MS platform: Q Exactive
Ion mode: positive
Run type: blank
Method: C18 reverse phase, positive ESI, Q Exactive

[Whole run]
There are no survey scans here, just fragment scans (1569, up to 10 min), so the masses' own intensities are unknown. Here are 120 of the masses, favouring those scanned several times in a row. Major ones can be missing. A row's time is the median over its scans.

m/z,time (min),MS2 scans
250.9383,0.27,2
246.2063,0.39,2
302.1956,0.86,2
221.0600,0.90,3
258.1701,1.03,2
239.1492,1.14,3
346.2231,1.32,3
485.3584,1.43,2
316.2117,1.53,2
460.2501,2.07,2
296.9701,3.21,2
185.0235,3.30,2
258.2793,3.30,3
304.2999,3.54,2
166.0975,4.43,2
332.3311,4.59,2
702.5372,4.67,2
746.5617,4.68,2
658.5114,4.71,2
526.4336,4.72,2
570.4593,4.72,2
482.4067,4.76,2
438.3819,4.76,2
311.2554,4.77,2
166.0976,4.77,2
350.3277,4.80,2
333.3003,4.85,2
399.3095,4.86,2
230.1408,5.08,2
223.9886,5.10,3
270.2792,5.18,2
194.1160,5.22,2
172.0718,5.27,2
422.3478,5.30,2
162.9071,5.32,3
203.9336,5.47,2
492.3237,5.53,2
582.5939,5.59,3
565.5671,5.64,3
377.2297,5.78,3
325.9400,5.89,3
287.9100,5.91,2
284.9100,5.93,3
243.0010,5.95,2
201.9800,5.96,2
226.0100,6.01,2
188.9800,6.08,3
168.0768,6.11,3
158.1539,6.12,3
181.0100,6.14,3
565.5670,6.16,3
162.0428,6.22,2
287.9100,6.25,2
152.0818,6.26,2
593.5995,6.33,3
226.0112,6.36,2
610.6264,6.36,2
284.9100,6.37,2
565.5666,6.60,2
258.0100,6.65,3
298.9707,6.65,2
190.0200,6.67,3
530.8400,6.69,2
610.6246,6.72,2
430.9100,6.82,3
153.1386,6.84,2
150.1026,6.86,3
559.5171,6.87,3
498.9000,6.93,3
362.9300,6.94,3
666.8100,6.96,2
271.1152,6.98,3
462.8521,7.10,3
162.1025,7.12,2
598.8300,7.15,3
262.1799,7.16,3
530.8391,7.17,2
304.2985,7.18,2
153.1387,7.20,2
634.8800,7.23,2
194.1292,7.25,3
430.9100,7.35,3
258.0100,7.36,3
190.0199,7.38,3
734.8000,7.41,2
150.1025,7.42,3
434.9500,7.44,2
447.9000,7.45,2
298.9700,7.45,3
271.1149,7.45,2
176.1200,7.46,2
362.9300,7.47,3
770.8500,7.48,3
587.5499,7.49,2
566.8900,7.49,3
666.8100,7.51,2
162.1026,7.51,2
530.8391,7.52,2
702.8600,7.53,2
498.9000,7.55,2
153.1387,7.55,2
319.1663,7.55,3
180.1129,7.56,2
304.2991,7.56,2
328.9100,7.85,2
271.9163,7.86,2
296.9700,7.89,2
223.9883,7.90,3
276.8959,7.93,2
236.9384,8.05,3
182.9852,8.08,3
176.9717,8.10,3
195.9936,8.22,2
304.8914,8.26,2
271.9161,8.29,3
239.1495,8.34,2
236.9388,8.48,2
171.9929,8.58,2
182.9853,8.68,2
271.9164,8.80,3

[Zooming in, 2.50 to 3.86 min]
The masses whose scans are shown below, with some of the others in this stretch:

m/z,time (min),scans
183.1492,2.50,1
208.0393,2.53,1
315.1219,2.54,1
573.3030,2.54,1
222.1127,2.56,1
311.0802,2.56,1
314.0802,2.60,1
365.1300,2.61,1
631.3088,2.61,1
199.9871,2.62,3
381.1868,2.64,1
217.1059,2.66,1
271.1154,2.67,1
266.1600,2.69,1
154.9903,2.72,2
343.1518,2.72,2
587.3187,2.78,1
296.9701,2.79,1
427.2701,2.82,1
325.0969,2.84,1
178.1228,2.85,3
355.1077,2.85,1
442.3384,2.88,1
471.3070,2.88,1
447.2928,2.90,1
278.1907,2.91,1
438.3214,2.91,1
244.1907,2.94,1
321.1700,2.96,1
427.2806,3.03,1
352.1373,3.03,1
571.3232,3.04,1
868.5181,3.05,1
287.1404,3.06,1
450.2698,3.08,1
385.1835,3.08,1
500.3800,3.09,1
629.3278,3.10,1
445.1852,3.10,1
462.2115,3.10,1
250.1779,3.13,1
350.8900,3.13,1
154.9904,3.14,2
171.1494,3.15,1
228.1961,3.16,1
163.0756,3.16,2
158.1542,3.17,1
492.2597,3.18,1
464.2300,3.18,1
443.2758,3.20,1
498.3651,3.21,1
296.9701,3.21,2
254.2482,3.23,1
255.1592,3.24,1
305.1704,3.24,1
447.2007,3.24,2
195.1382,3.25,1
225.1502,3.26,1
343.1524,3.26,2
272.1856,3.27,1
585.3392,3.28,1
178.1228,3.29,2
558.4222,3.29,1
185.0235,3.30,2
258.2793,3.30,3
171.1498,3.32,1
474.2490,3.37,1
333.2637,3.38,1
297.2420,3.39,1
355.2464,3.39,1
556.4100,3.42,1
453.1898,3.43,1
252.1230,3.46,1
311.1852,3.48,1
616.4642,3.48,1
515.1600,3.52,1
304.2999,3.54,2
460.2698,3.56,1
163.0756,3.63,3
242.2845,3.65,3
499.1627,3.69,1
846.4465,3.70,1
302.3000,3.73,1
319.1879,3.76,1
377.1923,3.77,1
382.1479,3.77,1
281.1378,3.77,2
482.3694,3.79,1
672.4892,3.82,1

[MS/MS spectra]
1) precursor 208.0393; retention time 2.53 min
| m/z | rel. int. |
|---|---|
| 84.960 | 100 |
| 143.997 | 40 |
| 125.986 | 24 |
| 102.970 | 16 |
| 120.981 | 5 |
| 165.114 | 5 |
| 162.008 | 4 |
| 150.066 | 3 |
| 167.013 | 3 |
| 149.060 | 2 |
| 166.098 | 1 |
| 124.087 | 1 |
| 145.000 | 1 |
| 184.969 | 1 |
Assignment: Likely calcium adduct ion: CaC7H10N3O2+.

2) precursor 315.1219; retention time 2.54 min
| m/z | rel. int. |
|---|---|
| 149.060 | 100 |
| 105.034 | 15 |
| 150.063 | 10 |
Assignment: [M+H]+ of C18H18O5, probably Diethylene glycol dibenzoate, O=C(OCCOCCOC(=O)c1ccccc1)c1ccccc1.
Ranked candidates for C18H18O5 [M+H]+:
- Diethylene glycol dibenzoate, O=C(OCCOCCOC(=O)c1ccccc1)c1ccccc1: 0.84
- other: 0.16
Assigned peaks:
- 149.060: C9H9O2+ (*CCOC(=O)c1ccccc1)
- 105.034: C7H5O+ benzoyl

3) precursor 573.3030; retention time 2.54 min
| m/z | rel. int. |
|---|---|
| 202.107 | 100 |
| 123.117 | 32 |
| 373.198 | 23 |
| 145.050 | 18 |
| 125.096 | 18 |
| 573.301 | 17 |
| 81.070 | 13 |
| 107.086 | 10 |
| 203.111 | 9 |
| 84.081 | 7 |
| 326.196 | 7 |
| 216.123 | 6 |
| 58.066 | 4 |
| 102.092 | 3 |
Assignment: By mass alone: 125.096 C8H13O+, 123.117 C9H15+, 107.086 C8H11+, 84.081 C5H10N+, 81.070 C6H9+.

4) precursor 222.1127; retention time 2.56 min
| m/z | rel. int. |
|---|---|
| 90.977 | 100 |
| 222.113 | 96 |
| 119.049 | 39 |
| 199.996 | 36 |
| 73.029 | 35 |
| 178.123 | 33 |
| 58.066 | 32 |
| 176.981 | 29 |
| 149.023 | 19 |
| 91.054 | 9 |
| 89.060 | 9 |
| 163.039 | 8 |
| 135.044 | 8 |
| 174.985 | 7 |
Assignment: Best ion formula, uncertain: C12H16NO3+.

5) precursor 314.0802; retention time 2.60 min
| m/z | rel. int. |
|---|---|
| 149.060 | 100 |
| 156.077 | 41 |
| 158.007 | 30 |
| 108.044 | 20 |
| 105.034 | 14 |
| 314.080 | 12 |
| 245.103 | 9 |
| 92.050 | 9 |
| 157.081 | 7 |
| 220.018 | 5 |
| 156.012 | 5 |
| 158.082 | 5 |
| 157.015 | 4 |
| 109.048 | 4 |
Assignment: Tentative formulas, best first: C12H16N3O5S+ 0.68. If right, neutral C12H15N3O5S, [M+H]+. Assuming C12H16N3O5S+: fragment formulas: 220.018 C9H6N3O2S+, 158.082 C7H12NO3+, 156.077 C6H10N3O2+, 156.012 C6H6NO2S+, 149.060 C9H9O2+, 108.044 C6H6NO+, 105.034 C7H5O+, 92.050 C6H6N+.

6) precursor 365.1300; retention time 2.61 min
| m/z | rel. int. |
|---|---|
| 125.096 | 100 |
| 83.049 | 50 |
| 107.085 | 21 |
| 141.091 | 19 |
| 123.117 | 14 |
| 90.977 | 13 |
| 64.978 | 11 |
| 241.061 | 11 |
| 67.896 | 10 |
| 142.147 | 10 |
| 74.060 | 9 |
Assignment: Tentative formulas, best first: C21H18FN2O3+ 0.24. By mass alone: 123.117 C9H15+, 107.085 C8H11+, 83.049 C5H7O+, 74.060 C3H8NO+.

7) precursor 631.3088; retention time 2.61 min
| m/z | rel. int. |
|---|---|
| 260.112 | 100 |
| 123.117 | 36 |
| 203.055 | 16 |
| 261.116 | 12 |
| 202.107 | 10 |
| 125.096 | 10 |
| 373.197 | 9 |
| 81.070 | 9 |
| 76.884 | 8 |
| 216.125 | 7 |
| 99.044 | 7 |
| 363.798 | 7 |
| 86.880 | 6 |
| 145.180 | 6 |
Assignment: Best ion formula, uncertain: C32H48NaO11+. Another ion of the same compound would help confirm this. Some main peaks are unassigned, so the spectrum may be mixed.

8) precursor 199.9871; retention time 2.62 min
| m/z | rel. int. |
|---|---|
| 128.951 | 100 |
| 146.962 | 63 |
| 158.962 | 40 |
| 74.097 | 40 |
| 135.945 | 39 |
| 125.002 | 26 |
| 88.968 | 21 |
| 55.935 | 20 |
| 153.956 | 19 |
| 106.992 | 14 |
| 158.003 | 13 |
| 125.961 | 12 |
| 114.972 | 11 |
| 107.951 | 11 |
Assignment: Likely iron adduct ion: FeC5H8N2O3+.

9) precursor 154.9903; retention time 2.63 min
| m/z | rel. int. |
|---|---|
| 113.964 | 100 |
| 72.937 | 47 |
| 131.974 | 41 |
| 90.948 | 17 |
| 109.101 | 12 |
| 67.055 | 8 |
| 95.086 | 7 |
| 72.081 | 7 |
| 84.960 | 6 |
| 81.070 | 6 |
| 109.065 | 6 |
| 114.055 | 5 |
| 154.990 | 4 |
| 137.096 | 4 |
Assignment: Likely iron adduct ion: FeC4H7N2O+.

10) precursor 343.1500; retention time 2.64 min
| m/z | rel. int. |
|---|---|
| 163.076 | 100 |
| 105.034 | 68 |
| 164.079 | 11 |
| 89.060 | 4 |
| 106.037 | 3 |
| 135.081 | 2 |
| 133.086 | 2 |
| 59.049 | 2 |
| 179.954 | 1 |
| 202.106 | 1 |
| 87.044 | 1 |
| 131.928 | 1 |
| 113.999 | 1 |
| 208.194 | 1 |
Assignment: Tentative formulas, best first: C15H23N2O7+ 0.53. If right, neutral C15H22N2O7, [M+H]+. Assuming C15H23N2O7+: fragment formulas: 163.076 C10H11O2+, 105.034 C7H5O+, 89.060 C4H9O2+.

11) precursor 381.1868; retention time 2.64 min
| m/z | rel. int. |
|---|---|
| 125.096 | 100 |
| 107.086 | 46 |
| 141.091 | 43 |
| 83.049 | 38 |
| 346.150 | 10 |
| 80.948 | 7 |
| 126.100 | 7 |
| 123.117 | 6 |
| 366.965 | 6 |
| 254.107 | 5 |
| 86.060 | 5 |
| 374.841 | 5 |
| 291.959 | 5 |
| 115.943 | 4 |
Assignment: Best ion formula, uncertain: C18H30NaO7+. Another ion of the same compound would help confirm this.
Assigned peaks:
- 141.091: C8H13O2+
- 125.096: C8H13O+
- 123.117: C9H15+
- 107.086: C8H11+
- 83.049: C5H7O+

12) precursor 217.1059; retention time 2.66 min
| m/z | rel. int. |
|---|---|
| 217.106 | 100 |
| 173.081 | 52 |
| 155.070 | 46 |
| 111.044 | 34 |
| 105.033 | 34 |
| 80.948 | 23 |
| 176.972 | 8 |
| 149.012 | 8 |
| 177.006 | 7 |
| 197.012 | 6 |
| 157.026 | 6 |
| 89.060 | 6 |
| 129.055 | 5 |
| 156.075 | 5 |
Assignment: Tentative formulas, best first: C10H17O5+ 0.23. By mass alone: 89.060 C4H9O2+.

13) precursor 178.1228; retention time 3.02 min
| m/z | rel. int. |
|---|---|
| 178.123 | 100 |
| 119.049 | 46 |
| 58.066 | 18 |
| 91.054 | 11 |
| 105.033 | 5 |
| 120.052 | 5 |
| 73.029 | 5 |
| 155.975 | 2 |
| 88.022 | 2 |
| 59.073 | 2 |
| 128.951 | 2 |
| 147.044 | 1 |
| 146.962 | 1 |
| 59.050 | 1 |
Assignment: Likely formula C11H16NO ([M]+, ion C11H16NO+).
Ranked candidates for C11H16NO [M]+:
- trimethyl(phenacyl)azanium, C[N+](C)(C)CC(=O)c1ccccc1: 0.52
- other: 0.48
Assigned peaks:
- 178.123: C11H16NO+ precursor
- 119.049: C8H7O+ loss of C3H9N
- 105.033: C7H5O+ loss of C4H11N
- 91.054: C7H7+ loss of C4H9NO
- 58.066: C3H8N+ loss of C8H8O

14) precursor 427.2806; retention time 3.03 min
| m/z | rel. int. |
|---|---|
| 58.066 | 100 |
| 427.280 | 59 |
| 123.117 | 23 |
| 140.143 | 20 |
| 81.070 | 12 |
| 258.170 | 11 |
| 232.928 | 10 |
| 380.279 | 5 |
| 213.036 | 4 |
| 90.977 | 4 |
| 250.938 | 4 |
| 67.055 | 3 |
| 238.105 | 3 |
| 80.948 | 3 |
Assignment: Likely formula C22H38N2O6 ([M+H]+, ion C22H39N2O6+).
Assigned peaks:
- 427.280: C22H39N2O6+ precursor
- 258.170: C13H24NO4+ loss of C9H15NO2
- 140.143: C9H18N+
- 123.117: C9H15+
- 81.070: C6H9+
- 58.066: C3H8N+

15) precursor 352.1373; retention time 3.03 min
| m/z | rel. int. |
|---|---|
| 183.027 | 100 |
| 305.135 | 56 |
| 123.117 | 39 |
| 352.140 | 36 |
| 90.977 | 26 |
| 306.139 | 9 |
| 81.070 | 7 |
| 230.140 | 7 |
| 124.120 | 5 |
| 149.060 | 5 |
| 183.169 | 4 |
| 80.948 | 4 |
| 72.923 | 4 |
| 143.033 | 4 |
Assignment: Tentative formulas, best first: C15H23NNaO7+ 0.22. By mass alone: 123.117 C9H15+, 81.070 C6H9+.

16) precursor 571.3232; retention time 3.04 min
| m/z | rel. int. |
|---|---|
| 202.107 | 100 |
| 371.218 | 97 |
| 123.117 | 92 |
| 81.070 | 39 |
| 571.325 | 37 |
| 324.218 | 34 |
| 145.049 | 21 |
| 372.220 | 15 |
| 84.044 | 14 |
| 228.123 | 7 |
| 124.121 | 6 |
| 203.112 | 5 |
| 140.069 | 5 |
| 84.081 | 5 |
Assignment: By mass alone: 123.117 C9H15+, 84.044 C4H6NO+, 81.070 C6H9+.

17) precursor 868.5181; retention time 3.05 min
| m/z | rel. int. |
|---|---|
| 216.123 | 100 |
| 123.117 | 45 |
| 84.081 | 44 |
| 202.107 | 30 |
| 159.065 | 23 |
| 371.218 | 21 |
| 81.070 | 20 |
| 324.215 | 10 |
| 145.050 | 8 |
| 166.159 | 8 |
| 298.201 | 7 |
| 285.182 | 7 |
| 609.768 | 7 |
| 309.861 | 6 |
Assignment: By mass alone: 166.159 C11H20N+, 123.117 C9H15+, 84.081 C5H10N+, 81.070 C6H9+. Commonly read as 84.081 (lysine or pipecolate immonium), though other structures fit.

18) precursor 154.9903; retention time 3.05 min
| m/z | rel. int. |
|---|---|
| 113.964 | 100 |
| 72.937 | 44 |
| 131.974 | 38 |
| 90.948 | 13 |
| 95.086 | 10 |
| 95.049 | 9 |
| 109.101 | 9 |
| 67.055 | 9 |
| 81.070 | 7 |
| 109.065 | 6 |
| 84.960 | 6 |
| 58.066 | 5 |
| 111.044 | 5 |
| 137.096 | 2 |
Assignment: Likely inorganic or metal-containing ion.

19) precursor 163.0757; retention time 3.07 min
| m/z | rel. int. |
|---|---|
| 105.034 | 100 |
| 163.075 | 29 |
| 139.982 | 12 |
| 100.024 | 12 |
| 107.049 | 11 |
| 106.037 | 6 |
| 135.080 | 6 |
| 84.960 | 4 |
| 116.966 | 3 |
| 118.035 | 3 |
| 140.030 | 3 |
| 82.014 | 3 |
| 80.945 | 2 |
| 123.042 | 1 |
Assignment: The ion is C10H11O2+. This scan alone may not settle the call.
Ranked candidates:
- 3-hydroxypropyl benzoate, O=C(OCCCO)c1ccccc1 as [M+H-H2O]+: 0.04
- Benzoylacetone, CC(=O)CC(=O)c1ccccc1 as [M+H]+: 0.04
- Allyl benzoate, C=CCOC(=O)c1ccccc1 as [M+H]+: 0.03
- other: 0.89
Assigned peaks:
- 163.075: C10H11O2+ precursor
- 135.080: C9H11O+ loss of CO
- 107.049: C7H7O+ loss of C3H4O
- 105.034: C7H5O+ loss of C3H6O

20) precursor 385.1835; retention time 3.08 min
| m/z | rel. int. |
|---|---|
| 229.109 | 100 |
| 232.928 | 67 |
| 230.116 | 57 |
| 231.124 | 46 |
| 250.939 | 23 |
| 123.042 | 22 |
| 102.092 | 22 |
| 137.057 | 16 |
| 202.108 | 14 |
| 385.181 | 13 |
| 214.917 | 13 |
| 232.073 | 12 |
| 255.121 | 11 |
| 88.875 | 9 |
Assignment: Best ion formula, uncertain: C17H30NaO8+. Another ion of the same compound would help confirm this.

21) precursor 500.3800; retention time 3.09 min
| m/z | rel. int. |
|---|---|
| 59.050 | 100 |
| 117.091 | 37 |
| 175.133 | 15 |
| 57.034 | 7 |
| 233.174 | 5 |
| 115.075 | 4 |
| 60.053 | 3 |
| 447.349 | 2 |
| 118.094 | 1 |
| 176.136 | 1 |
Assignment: [M+NH4]+ of C24H50O9, probably PPG (8), CC(O)COC(C)COC(C)COC(C)COC(C)COC(C)COC(C)COC(C)CO. Likely class: Organooxygen compounds.
Ranked candidates for C24H50O9 [M+NH4]+:
- PPG (8), CC(O)COC(C)COC(C)COC(C)COC(C)COC(C)COC(C)COC(C)CO: 0.72
- CC(O)COC(C)COC(C)COC(C)COCC(C)OCC(C)OCC(C)OCC(C)O: 0.06
- other: 0.22
Assigned peaks:
- 233.174: C12H25O4+
- 175.133: C9H19O3+
- 117.091: C6H13O2+
- 59.050: C3H7O+
- 57.034: C3H5O+

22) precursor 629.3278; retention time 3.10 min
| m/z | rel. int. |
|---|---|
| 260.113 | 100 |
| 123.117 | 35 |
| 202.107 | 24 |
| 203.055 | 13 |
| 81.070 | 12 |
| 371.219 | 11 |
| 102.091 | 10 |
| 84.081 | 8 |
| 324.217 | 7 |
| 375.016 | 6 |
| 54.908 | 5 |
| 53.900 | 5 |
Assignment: Best ion formula, uncertain: C30H49N2O12+.
Assigned peaks:
- 371.219: C18H31N2O6+
- 324.217: C18H30NO4+
- 260.113: C11H18NO6+
- 203.055: C8H11O6+
- 202.107: C9H16NO4+
- 123.117: C9H15+
- 102.091: C5H12NO+
- 84.081: C5H10N+
- 81.070: C6H9+

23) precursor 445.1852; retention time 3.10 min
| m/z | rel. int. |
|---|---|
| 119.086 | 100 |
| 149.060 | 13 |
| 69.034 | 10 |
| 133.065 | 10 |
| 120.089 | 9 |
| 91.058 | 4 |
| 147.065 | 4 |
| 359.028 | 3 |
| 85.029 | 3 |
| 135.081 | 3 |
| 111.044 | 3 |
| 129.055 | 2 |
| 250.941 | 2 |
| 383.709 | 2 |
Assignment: Likely formula C24H28O8 ([M+H]+, ion C24H29O8+).
Assigned peaks:
- 149.060: C9H9O2+
- 133.065: C9H9O+
- 119.086: C9H11+
- 69.034: C4H5O+

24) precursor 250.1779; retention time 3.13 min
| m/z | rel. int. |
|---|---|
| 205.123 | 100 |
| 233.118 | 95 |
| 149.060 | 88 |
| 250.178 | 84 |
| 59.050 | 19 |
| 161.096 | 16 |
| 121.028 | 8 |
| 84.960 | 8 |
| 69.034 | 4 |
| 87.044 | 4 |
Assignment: The ion is C13H25NNaO2+. Another ion of the same compound would help confirm this. Some main peaks are unassigned, so the spectrum may be mixed.

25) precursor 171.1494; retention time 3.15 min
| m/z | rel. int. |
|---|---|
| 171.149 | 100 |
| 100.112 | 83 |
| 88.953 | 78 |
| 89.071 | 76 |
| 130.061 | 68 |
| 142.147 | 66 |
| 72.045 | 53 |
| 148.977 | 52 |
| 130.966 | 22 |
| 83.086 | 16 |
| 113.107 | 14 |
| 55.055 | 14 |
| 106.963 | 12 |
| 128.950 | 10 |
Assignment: Likely formula C9H18N2O ([M+H]+, ion C9H19N2O+).
Ranked candidates for C9H18N2O [M+H]+:
- 3-Cyclohexyl-1,1-dimethylurea, CN(C)C(=O)NC1CCCCC1: 0.32
- 1-Cyclohexyl-3-ethylurea, CCNC(=O)NC1CCCCC1: 0.04
- other: 0.64
Assigned peaks:
- 171.149: C9H19N2O+ precursor
- 113.107: C6H13N2+ loss of C3H6O
- 100.112: C6H14N+ loss of C3H5NO
- 89.071: C3H9N2O+ loss of C6H10
- 83.086: C6H11+ loss of C3H8N2O
- 72.045: C3H6NO+ loss of C6H13N
- 55.055: C4H7+ loss of C5H12N2O

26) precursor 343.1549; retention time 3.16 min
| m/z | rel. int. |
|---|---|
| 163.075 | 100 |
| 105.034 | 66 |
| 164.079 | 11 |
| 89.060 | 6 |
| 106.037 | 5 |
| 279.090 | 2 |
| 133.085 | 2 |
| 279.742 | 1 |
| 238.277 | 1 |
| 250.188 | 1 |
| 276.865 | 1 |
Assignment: Tentatively Di(propylene glycol) dibenzoate, CC(COCC(C)OC(=O)c1ccccc1)OC(=O)c1ccccc1 (C20H22O5, [M+H]+). Likely class: Benzene and substituted derivatives.
Ranked candidates for C20H22O5 [M+H]+:
- Di(propylene glycol) dibenzoate, CC(COCC(C)OC(=O)c1ccccc1)OC(=O)c1ccccc1: 0.61
- 2-(2-benzoyloxypropoxy)propyl benzoate, CC(COC(=O)c1ccccc1)OCC(C)OC(=O)c1ccccc1: 0.11
- 3-(3-benzoyloxypropoxy)propyl benzoate, O=C(OCCCOCCCOC(=O)c1ccccc1)c1ccccc1: 0.10
- 2-(1-benzoyloxypropan-2-yloxy)propyl benzoate, CC(COC(=O)c1ccccc1)OC(C)COC(=O)c1ccccc1: 0.09
- other: 0.09
Assigned peaks:
- 163.075: C10H11O2+ loss of C10H12O3
- 105.034: C7H5O+

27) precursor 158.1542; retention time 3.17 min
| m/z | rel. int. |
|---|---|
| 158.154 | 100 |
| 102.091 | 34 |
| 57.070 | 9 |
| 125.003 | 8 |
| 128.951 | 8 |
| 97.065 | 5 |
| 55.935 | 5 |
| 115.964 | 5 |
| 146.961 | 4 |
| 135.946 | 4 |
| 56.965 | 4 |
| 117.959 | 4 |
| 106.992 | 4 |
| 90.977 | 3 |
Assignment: Likely formula C9H19NO ([M+H]+, ion C9H20NO+).

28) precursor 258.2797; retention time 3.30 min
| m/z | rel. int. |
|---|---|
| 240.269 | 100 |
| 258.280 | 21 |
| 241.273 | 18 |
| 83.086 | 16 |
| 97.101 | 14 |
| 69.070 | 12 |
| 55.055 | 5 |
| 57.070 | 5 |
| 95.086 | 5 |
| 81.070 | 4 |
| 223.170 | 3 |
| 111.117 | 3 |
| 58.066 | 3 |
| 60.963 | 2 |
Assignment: Likely formula C16H35NO ([M+H]+, ion C16H36NO+).
Ranked candidates for C16H35NO [M+H]+:
- 1-aminohexadecan-2-ol, CCCCCCCCCCCCCCC(O)CN: 0.22
- CCCCCCCCCCCCC(O)CCCN (in silico): 0.03
- other: 0.75
Assigned peaks:
- 258.280: C16H36NO+ precursor
- 240.269: C16H34N+ loss of H2O
- 97.101: C7H13+
- 95.086: C7H11+
- 83.086: C6H11+
- 81.070: C6H9+
- 69.070: C5H9+
- 57.070: C4H9+
- 55.055: C4H7+

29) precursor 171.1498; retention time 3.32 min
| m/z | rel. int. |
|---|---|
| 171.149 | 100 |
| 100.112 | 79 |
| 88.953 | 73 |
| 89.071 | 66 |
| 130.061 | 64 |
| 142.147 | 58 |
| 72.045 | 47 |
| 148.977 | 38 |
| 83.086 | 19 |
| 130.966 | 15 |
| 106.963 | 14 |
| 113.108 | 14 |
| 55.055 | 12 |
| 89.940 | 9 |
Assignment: Likely formula C9H18N2O ([M+H]+, ion C9H19N2O+).
Assigned peaks:
- 171.149: C9H19N2O+ precursor
- 113.108: C6H13N2+ loss of C3H6O
- 100.112: C6H14N+ loss of C3H5NO
- 89.071: C3H9N2O+ loss of C6H10
- 83.086: C6H11+ loss of C3H8N2O
- 72.045: C3H6NO+ loss of C6H13N
- 55.055: C4H7+ loss of C5H12N2O

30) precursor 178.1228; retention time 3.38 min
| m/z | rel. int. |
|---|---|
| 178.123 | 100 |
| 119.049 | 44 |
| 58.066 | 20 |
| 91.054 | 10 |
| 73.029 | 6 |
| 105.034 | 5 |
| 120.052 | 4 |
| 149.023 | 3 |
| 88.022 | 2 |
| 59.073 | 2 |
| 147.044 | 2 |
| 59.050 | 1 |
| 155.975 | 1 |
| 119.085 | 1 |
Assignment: The ion is C11H16NO+.
Ranked candidates for C11H16NO [M]+:
- (3-formylphenyl)methyl-trimethylazanium, C[N+](C)(C)Cc1cccc(C=O)c1: 0.34
- (2-formylphenyl)methyl-trimethylazanium, C[N+](C)(C)Cc1ccccc1C=O: 0.27
- trimethyl(phenacyl)azanium, C[N+](C)(C)CC(=O)c1ccccc1: 0.16
- (4-formylphenyl)methyl-trimethylazanium, C[N+](C)(C)Cc1ccc(C=O)cc1: 0.04
- other: 0.19
Assigned peaks:
- 178.123: C11H16NO+ precursor
- 119.049: C8H7O+ loss of C3H9N
- 105.034: C7H5O+ loss of C4H11N
- 91.054: C7H7+ loss of C4H9NO
- 58.066: C3H8N+ loss of C8H8O

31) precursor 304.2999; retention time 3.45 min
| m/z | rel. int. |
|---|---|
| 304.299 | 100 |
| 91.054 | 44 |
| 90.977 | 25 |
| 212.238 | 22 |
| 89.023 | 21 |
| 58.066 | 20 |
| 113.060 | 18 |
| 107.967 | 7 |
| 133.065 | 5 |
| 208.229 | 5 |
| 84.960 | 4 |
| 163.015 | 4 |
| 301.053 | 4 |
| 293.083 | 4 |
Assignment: The ion is C21H38N+. Likely class: Benzene and substituted derivatives.
Assigned peaks:
- 304.299: C21H38N+ precursor
- 212.238: C14H30N+ loss of C7H8
- 91.054: C7H7+
- 58.066: C3H8N+

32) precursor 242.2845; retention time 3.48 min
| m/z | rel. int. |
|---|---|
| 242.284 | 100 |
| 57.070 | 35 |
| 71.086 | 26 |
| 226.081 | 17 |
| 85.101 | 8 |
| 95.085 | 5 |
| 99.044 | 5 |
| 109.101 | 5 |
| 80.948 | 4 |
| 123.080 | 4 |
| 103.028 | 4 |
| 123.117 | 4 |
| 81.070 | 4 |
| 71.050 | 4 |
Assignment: The ion is C16H36N+.
Assigned peaks:
- 242.284: C16H36N+ precursor
- 85.101: C6H13+ loss of C10H23N
- 71.086: C5H11+ loss of C11H25N
- 57.070: C4H9+ loss of C12H27N

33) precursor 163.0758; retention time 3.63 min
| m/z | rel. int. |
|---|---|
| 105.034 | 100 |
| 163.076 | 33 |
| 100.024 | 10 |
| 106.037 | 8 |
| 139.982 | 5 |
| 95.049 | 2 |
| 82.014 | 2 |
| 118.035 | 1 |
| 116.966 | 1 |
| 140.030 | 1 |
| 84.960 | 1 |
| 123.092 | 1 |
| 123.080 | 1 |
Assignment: The ion is C10H11O2+.
Ranked candidates:
- 3-hydroxypropyl benzoate, O=C(OCCCO)c1ccccc1 as [M+H-H2O]+: 0.04
- Benzoylacetone, CC(=O)CC(=O)c1ccccc1 as [M+H]+: 0.04
- Allyl benzoate, C=CCOC(=O)c1ccccc1 as [M+H]+: 0.04
- other: 0.88
Assigned peaks:
- 163.076: C10H11O2+ precursor
- 105.034: C7H5O+ loss of C3H6O

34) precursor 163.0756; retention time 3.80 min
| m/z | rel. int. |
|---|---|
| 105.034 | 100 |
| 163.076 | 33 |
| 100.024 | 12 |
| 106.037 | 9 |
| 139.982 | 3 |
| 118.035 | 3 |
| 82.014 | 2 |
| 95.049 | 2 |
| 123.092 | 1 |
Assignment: The ion is C10H11O2+. May be an in-source fragment.
Assigned peaks:
- 163.076: C10H11O2+ precursor
- 105.034: C7H5O+ loss of C3H6O

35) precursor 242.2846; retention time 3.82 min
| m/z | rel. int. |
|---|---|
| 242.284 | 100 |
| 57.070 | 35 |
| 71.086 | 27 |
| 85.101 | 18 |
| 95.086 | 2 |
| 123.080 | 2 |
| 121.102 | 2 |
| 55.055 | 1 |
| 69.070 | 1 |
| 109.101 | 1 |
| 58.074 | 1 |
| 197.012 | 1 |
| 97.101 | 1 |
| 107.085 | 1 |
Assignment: The ion is C16H36N+.
Assigned peaks:
- 242.284: C16H36N+ precursor
- 85.101: C6H13+ loss of C10H23N
- 71.086: C5H11+ loss of C11H25N
- 57.070: C4H9+ loss of C12H27N

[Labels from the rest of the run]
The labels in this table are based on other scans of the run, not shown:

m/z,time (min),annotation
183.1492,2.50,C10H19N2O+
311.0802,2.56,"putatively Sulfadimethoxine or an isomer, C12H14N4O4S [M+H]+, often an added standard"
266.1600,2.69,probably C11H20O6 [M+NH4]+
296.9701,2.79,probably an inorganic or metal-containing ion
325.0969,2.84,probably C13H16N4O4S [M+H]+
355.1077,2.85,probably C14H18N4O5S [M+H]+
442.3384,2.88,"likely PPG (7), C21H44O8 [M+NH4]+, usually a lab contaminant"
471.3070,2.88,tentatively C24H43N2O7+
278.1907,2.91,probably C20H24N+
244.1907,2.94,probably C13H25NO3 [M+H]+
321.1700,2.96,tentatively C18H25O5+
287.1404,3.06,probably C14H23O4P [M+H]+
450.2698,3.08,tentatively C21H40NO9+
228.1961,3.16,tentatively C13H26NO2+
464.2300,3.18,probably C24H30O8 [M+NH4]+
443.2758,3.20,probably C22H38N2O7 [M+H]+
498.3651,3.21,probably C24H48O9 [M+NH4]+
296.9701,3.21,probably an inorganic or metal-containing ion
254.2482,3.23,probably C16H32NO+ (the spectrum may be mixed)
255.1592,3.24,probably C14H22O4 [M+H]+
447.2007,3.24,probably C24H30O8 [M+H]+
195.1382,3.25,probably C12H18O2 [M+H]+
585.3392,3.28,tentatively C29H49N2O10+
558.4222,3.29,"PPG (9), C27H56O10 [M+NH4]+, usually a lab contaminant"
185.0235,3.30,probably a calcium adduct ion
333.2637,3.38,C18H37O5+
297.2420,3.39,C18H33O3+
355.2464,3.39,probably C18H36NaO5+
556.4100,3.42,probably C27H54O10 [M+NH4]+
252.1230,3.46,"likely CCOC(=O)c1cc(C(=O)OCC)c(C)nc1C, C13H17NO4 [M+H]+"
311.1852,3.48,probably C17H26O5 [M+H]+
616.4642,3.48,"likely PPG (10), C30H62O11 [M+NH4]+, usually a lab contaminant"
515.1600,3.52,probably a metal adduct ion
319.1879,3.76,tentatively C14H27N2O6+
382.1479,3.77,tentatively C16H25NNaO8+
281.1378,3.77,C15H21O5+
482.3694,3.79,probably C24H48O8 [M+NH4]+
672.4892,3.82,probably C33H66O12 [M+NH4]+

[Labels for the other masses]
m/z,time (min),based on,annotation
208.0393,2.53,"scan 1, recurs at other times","probably a calcium adduct ion (perhaps background, or a peak's tail)"
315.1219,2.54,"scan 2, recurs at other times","likely Diethylene glycol dibenzoate, C18H18O5 [M+H]+, usually a lab contaminant (perhaps background, or a peak's tail)"
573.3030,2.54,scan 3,not assigned
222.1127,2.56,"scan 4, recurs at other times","tentatively C12H16NO3+ (perhaps background, or a peak's tail)"
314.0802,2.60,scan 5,not assigned
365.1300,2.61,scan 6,not assigned
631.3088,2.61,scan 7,tentatively C32H48NaO11+ (the spectrum may be mixed)
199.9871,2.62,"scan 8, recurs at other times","probably an iron adduct ion (perhaps background, or a peak's tail)"
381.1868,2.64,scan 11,tentatively C18H30NaO7+
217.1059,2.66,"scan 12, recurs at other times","not assigned (perhaps background, or a peak's tail)"
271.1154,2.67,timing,probably [M+Na]+ of the molecule that gives 266.1600 (C11H20O6)
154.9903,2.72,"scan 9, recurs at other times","probably an iron adduct ion (perhaps background, or a peak's tail)"
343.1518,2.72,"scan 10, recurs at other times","not assigned (perhaps background, or a peak's tail)"
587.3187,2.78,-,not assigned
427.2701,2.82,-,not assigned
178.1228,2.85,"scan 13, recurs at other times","probably C11H16NO [M]+ (perhaps background, or a peak's tail)"
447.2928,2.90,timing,"probably [M+Na]+ of the molecule that gives 442.3384 (likely PPG (7)), usually a lab contaminant"
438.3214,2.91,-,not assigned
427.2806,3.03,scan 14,probably C22H38N2O6 [M+H]+
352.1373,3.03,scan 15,not assigned
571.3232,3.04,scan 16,not assigned
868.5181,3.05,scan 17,not assigned
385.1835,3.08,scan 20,tentatively C17H30NaO8+
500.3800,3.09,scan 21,"likely PPG (8), C24H50O9 [M+NH4]+, usually a lab contaminant"
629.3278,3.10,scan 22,tentatively C30H49N2O12+
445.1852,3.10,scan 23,probably C24H28O8 [M+H]+
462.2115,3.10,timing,probably [M+NH4]+ of the molecule that gives 445.1852 (C24H28O8)
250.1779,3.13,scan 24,probably C13H25NNaO2+ (the spectrum may be mixed)
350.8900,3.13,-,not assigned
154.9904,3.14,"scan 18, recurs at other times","probably an inorganic or metal-containing ion (perhaps background, or a peak's tail)"
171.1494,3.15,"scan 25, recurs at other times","probably C9H18N2O [M+H]+ (perhaps background, or a peak's tail)"
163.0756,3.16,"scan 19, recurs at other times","probably C10H11O2+ (perhaps background, or a peak's tail)"
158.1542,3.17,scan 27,probably C9H19NO [M+H]+
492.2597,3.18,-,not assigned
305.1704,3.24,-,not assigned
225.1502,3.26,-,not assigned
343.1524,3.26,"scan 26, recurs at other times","tentatively Di(propylene glycol) dibenzoate, C20H22O5 [M+H]+, usually a lab contaminant (perhaps background, or a peak's tail)"
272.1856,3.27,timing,probably [M+NH4]+ of the molecule that gives 255.1592 (C14H22O4)
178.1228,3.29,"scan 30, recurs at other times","C11H16NO+ (perhaps background, or a peak's tail)"
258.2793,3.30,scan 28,probably C16H35NO [M+H]+
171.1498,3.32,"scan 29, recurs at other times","probably C9H18N2O [M+H]+ (perhaps background, or a peak's tail)"
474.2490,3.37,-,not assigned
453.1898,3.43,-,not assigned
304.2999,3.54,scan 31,C21H38N+
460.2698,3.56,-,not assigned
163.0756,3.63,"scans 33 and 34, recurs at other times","C10H11O2+ (perhaps background, or a peak's tail)"
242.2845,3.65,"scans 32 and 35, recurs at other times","C16H36N+ (perhaps background, or a peak's tail)"
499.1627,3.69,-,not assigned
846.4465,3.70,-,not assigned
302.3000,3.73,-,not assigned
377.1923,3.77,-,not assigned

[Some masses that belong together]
- At 2.69 min, 2 masses probably come from one molecule, C11H20O6: 266.1600 [M+NH4]+ and 271.1154 [M+Na]+.
- At 2.88 min, 2 masses probably come from one molecule, likely PPG (7) (C21H44O8), usually a lab contaminant: 442.3384 [M+NH4]+ and 447.2928 [M+Na]+.
- At 3.10 min, 2 masses probably come from one molecule, C24H28O8: 445.1852 [M+H]+ and 462.2115 [M+NH4]+.
- At 3.24 min, 2 masses probably come from one molecule, C14H22O4: 255.1592 [M+H]+ and 272.1856 [M+NH4]+.